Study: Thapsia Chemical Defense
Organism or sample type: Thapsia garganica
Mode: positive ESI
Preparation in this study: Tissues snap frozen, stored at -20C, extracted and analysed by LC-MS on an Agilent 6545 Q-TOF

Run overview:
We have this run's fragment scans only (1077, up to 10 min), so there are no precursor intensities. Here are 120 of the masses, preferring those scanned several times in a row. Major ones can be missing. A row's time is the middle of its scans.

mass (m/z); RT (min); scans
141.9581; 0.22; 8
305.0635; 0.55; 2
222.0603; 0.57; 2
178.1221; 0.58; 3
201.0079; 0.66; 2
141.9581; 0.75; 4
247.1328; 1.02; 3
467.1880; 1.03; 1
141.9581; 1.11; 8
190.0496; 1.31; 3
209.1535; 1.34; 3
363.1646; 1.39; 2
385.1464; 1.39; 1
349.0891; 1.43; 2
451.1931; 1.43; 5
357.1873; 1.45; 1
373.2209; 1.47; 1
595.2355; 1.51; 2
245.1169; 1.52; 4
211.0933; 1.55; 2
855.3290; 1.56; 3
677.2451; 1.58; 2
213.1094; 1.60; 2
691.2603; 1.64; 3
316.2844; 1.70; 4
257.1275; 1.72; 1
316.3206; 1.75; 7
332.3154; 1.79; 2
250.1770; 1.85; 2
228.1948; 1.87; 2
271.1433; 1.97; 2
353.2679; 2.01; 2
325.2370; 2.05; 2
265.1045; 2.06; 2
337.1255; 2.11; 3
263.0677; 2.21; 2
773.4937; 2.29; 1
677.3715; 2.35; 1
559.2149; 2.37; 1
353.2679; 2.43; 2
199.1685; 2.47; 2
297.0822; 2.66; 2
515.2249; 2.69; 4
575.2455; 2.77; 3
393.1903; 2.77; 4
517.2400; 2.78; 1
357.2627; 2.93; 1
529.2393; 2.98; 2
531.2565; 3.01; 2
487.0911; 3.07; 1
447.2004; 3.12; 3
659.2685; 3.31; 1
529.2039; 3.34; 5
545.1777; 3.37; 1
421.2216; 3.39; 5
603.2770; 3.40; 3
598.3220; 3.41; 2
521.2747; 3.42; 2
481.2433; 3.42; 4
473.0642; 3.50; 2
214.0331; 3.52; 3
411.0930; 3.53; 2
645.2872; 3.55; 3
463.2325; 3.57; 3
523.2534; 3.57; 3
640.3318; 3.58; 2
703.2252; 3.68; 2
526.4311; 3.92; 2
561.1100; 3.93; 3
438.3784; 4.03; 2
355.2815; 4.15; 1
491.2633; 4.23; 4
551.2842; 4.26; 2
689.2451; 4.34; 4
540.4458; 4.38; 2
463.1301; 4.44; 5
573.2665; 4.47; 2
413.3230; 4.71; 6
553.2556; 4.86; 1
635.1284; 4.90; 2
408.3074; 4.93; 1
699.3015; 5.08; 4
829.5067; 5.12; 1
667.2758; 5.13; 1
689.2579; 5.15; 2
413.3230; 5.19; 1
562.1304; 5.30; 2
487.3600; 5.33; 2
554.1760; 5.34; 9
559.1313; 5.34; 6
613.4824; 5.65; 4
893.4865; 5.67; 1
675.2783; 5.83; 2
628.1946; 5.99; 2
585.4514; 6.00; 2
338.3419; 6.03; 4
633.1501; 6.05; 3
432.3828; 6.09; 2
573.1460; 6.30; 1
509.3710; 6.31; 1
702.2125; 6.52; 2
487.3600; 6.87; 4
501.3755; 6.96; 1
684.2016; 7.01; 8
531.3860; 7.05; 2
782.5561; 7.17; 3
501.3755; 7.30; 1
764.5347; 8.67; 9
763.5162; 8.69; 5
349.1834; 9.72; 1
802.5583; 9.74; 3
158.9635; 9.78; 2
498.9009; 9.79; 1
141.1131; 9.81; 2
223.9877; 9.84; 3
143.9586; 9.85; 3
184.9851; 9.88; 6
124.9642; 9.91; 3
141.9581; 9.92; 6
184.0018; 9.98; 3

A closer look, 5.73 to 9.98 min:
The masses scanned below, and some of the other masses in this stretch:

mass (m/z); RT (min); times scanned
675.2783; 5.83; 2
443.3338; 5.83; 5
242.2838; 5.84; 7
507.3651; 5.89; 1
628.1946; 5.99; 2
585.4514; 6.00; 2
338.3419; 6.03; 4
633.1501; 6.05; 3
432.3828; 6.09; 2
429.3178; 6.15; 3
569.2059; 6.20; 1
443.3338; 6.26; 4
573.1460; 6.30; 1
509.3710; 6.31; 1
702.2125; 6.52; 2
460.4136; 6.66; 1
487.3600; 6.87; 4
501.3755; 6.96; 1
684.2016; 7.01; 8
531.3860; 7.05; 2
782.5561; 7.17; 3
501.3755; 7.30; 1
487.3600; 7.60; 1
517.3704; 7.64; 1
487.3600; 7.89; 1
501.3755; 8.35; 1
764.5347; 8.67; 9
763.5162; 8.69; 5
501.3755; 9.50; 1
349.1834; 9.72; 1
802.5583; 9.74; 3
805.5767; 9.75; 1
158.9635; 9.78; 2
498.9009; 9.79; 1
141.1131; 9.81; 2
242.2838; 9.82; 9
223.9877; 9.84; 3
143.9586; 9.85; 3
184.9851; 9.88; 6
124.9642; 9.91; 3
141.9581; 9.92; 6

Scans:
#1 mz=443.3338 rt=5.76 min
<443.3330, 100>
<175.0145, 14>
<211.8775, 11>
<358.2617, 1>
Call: Best ion formula, uncertain: C23H48NaO6+. This scan alone may not settle the call.

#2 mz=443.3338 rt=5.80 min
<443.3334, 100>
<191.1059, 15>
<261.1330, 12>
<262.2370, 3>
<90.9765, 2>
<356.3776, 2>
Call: Best ion formula, uncertain: C23H48NaO6+. This scan alone may not settle the call.

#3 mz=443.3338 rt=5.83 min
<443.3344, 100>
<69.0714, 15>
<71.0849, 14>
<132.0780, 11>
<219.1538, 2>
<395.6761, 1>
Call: Best ion formula, uncertain: C23H48NaO6+. This scan alone may not settle the call. Estimated probability 0.70.
Peak assignments: 71.0849 C5H11+; 443.3344 precursor
Candidates for C23H48O6 [M+Na]+, with the chance of each: 0.18 2-[2-[2-[2-(2-tridecoxyethoxy)ethoxy]ethoxy]ethoxy]ethanol, CCCCCCCCCCCCCOCCOCCOCCOCCOCCO; 0.82 none of these

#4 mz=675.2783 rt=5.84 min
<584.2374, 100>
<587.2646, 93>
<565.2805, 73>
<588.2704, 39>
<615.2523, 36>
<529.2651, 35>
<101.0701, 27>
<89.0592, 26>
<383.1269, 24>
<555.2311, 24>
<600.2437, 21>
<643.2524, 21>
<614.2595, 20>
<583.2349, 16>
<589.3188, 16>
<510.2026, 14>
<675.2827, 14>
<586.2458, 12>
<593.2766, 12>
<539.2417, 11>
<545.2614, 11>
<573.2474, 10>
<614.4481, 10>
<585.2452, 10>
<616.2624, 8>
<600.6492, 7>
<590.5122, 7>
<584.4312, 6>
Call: Ion C37H40N4NaO7+, likely [M+Na]+ of C37H40N4O7; structure open. This scan alone may not settle the call. Estimated probability 0.80.
Peak assignments: 101.0701 C4H9N2O+; 583.2349 C36H31N4O4+; 593.2766 C35H37N4O5+; 600.2437 C35H35N3NaO5+; 614.2595 C36H37N3NaO5+; 615.2523 C35H36N4NaO5+; 643.2524 C36H36N4NaO6+; 675.2827 precursor
Candidates for C37H40N4O7 [M+Na]+, with the chance of each: 0.25 C=Cc1c(C)c2cc3nc(c(C(=O)C(=O)OC)c4[nH]c(cc5nc(cc1[nH]2)C(C)=C5CC)c(C)c4C(=O)OC)C(CCC(=O)OC)C3C; 0.11 C=Cc1c(C)c2cc3nc(c4c5nc(cc6[nH]c(cc1[nH]2)c(C)c6CC)C(C)=C5C(=O)OC4(OC)C(=O)OC)C(CCC(=O)OC)C3C; 0.64 none of these

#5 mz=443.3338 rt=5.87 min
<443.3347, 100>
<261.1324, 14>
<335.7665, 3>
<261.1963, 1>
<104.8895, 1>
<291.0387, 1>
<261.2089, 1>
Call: Best ion formula, uncertain: C23H48NaO6+. This scan alone may not settle the call.

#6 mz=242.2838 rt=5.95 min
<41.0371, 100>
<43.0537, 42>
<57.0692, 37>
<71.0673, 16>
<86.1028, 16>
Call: The ion is C16H36N+. This scan alone may not settle the call. Much of the strong signal is not assigned to this ion.

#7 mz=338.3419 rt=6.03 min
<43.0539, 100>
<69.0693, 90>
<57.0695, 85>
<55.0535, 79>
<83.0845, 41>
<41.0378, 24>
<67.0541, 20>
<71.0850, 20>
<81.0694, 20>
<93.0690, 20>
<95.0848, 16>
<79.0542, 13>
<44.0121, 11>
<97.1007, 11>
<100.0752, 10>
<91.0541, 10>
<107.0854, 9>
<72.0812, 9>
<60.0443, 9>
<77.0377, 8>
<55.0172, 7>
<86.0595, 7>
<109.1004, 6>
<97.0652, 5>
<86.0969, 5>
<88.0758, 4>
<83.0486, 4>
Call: Tentatively the lipid FA 22:1 amide (C22H43NO, [M+H]+). Estimated probability 0.50.
Peak assignments: 41.0378 C3H5+; 43.0539 C3H7+; 44.0121 CH2NO+; 55.0172 C3H3O+; 55.0535 C4H7+; 57.0695 C4H9+; 60.0443 C2H6NO+; 67.0541 C5H7+; 69.0693 C5H9+; 71.0850 C5H11+; 72.0812 C4H10N+; 77.0377 C6H5+; 79.0542 C6H7+; 81.0694 C6H9+; 83.0486 C5H7O+; 83.0845 C6H11+; 86.0595 C4H8NO+; 86.0969 C5H12N+; 88.0758 C4H10NO+; 91.0541 C7H7+; 93.0690 C7H9+; 95.0848 C7H11+; 97.0652 C6H9O+; 97.1007 C7H13+; 100.0752 C5H10NO+; 107.0854 C8H11+; 109.1004 C8H13+

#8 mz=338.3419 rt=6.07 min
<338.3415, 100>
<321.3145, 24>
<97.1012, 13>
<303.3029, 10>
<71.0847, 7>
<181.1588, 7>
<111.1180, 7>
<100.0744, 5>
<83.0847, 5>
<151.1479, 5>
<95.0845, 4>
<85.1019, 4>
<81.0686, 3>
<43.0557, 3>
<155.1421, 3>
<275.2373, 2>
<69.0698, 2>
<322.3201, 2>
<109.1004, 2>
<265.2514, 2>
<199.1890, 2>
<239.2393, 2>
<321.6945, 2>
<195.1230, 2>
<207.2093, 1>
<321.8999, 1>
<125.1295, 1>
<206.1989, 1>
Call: Tentatively the lipid FA 22:1 amide (C22H43NO, [M+H]+). Estimated probability 0.60.
Peak assignments: 69.0698 C5H9+; 71.0847 C5H11+; 81.0686 C6H9+; 83.0847 C6H11+; 85.1019 C6H13+; 95.0845 C7H11+; 97.1012 C7H13+; 100.0744 C5H10NO+; 109.1004 C8H13+; 151.1479 C11H19+; 155.1421 C10H19O+; 181.1588 C12H21O+; 207.2093 C15H27+; 265.2514 C18H33O+; 303.3029 C22H39+; 321.3145 C22H41O+; 338.3415 precursor

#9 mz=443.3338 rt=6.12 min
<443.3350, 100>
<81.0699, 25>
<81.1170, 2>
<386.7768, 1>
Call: Best ion formula, uncertain: C23H48NaO6+. This scan alone may not settle the call. Estimated probability 0.81.
Peak assignments: 81.0699 C6H9+; 443.3350 precursor
Candidates for C23H48O6 [M+Na]+, with the chance of each: 0.20 2-[2-[2-[2-(2-tridecoxyethoxy)ethoxy]ethoxy]ethoxy]ethanol, CCCCCCCCCCCCCOCCOCCOCCOCCOCCO; 0.04 CC(C)CCCCCCCCCCOCCOCCOCCOCCOCCO; 0.76 none of these

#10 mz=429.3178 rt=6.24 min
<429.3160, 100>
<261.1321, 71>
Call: Best ion formula, uncertain: C22H46NaO6+. This scan alone may not settle the call. Estimated probability 0.79.
Peak assignments: 261.1321 C10H22NaO6+; 429.3160 precursor

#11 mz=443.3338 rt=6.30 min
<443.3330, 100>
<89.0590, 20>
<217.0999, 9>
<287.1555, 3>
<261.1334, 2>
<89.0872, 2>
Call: Best ion formula, uncertain: C23H48NaO6+. This scan alone may not settle the call. Estimated probability 0.86.
Candidates for C23H48O6 [M+Na]+, with the chance of each: 0.21 2-[2-[2-[2-(2-tridecoxyethoxy)ethoxy]ethoxy]ethoxy]ethanol, CCCCCCCCCCCCCOCCOCCOCCOCCOCCO; 0.04 CC(C)CCCCCCCCCCOCCOCCOCCOCCOCCO; 0.03 CC(C)CC(C)CCCC(C)CCOCCOCCOCCOCCOCCO; 0.72 none of these

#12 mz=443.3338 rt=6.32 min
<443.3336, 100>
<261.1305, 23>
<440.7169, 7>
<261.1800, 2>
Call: Best ion formula, uncertain: C23H48NaO6+. Estimated probability 0.62. Likely class: Organooxygen compounds.
Peak assignments: 261.1305 C10H22NaO6+; 443.3336 precursor
Candidates for C23H48O6 [M+Na]+, with the chance of each: 0.33 2-[2-[2-[2-(2-tridecoxyethoxy)ethoxy]ethoxy]ethoxy]ethanol, CCCCCCCCCCCCCOCCOCCOCCOCCOCCO; 0.67 none of these

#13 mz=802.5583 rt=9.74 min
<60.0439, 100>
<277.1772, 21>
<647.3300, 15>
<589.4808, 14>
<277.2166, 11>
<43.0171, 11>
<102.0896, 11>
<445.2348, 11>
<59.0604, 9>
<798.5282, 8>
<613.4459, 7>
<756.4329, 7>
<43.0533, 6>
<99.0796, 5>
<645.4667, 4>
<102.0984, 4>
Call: By mass alone: 60.0439 C2H6NO+, 59.0604 C2H7N2+, 43.0533 C3H7+, 43.0171 C2H3O+.

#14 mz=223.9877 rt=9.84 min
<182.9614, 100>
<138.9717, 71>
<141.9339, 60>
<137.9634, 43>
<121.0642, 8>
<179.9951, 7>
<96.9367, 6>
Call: Reads as inorganic or metal-containing ion. Estimated probability 0.80.

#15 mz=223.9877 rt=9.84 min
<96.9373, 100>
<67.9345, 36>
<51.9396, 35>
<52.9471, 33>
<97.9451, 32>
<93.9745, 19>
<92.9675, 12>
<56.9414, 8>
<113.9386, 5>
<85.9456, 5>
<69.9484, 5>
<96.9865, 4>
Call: Reads as inorganic or metal-containing ion. Estimated probability 0.80.

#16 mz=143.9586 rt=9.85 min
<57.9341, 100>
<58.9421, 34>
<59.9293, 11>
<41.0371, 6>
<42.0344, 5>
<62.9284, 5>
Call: Reads as inorganic or metal-containing ion. Estimated probability 0.80.

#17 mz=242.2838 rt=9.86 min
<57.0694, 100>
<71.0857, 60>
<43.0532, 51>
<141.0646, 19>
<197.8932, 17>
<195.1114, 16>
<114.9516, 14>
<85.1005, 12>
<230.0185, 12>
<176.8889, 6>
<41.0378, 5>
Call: The ion is C16H36N+. Estimated probability 0.98. Likely class: Organonitrogen compounds. This scan alone may not settle the call.
Peak assignments: 41.0378 C3H5+; 43.0532 C3H7+; 57.0694 C4H9+; 71.0857 C5H11+; 85.1005 C6H13+

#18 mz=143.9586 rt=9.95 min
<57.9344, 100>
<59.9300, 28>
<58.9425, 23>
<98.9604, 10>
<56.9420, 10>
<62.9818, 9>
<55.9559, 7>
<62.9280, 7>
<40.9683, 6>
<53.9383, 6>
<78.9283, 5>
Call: Reads as inorganic or metal-containing ion. Estimated probability 0.80.

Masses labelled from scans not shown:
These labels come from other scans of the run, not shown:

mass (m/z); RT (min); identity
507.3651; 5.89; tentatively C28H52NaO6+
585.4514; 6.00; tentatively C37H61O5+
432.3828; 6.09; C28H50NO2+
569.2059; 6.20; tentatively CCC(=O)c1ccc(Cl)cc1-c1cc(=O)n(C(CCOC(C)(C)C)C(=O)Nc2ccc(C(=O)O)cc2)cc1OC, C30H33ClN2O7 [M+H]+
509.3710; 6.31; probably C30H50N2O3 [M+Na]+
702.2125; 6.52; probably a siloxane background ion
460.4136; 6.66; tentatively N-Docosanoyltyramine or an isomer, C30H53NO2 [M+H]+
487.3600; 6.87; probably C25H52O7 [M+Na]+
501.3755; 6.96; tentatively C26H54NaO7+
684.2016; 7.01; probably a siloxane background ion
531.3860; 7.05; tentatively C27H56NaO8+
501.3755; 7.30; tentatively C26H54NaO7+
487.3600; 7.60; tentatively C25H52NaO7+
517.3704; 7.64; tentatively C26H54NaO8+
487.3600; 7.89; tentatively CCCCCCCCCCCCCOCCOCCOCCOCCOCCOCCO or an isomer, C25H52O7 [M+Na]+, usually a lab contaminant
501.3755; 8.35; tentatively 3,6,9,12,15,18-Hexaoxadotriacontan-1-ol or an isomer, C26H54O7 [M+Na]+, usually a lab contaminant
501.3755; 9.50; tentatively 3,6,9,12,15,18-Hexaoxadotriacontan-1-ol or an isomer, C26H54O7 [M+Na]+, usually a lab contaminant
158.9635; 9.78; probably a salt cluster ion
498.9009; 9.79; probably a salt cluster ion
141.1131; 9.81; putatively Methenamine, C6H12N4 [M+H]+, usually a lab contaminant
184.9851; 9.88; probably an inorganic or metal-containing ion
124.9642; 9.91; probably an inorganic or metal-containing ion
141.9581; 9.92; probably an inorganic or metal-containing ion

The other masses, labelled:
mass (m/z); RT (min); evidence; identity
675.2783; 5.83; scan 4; probably C37H40N4O7 [M+Na]+
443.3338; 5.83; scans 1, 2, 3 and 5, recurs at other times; tentatively C23H48NaO6+ (perhaps background, or a peak's tail)
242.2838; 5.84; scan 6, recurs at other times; probably C16H36N+ (the spectrum may be mixed) (perhaps background, or a peak's tail)
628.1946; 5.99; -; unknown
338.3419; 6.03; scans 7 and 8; tentatively FA 22:1 amide, C22H43NO [M+H]+, usually a lab contaminant
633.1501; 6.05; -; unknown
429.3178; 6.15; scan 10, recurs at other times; tentatively C22H46NaO6+ (perhaps background, or a peak's tail)
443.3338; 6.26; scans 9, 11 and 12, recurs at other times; tentatively C23H48NaO6+ (perhaps background, or a peak's tail)
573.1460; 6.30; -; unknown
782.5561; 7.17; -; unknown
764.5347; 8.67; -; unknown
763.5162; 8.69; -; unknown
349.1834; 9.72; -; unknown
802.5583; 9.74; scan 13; unknown
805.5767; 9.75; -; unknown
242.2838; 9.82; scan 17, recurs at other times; probably C16H36N+ (perhaps background, or a peak's tail)
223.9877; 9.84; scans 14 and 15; probably an inorganic or metal-containing ion
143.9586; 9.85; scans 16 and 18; probably an inorganic or metal-containing ion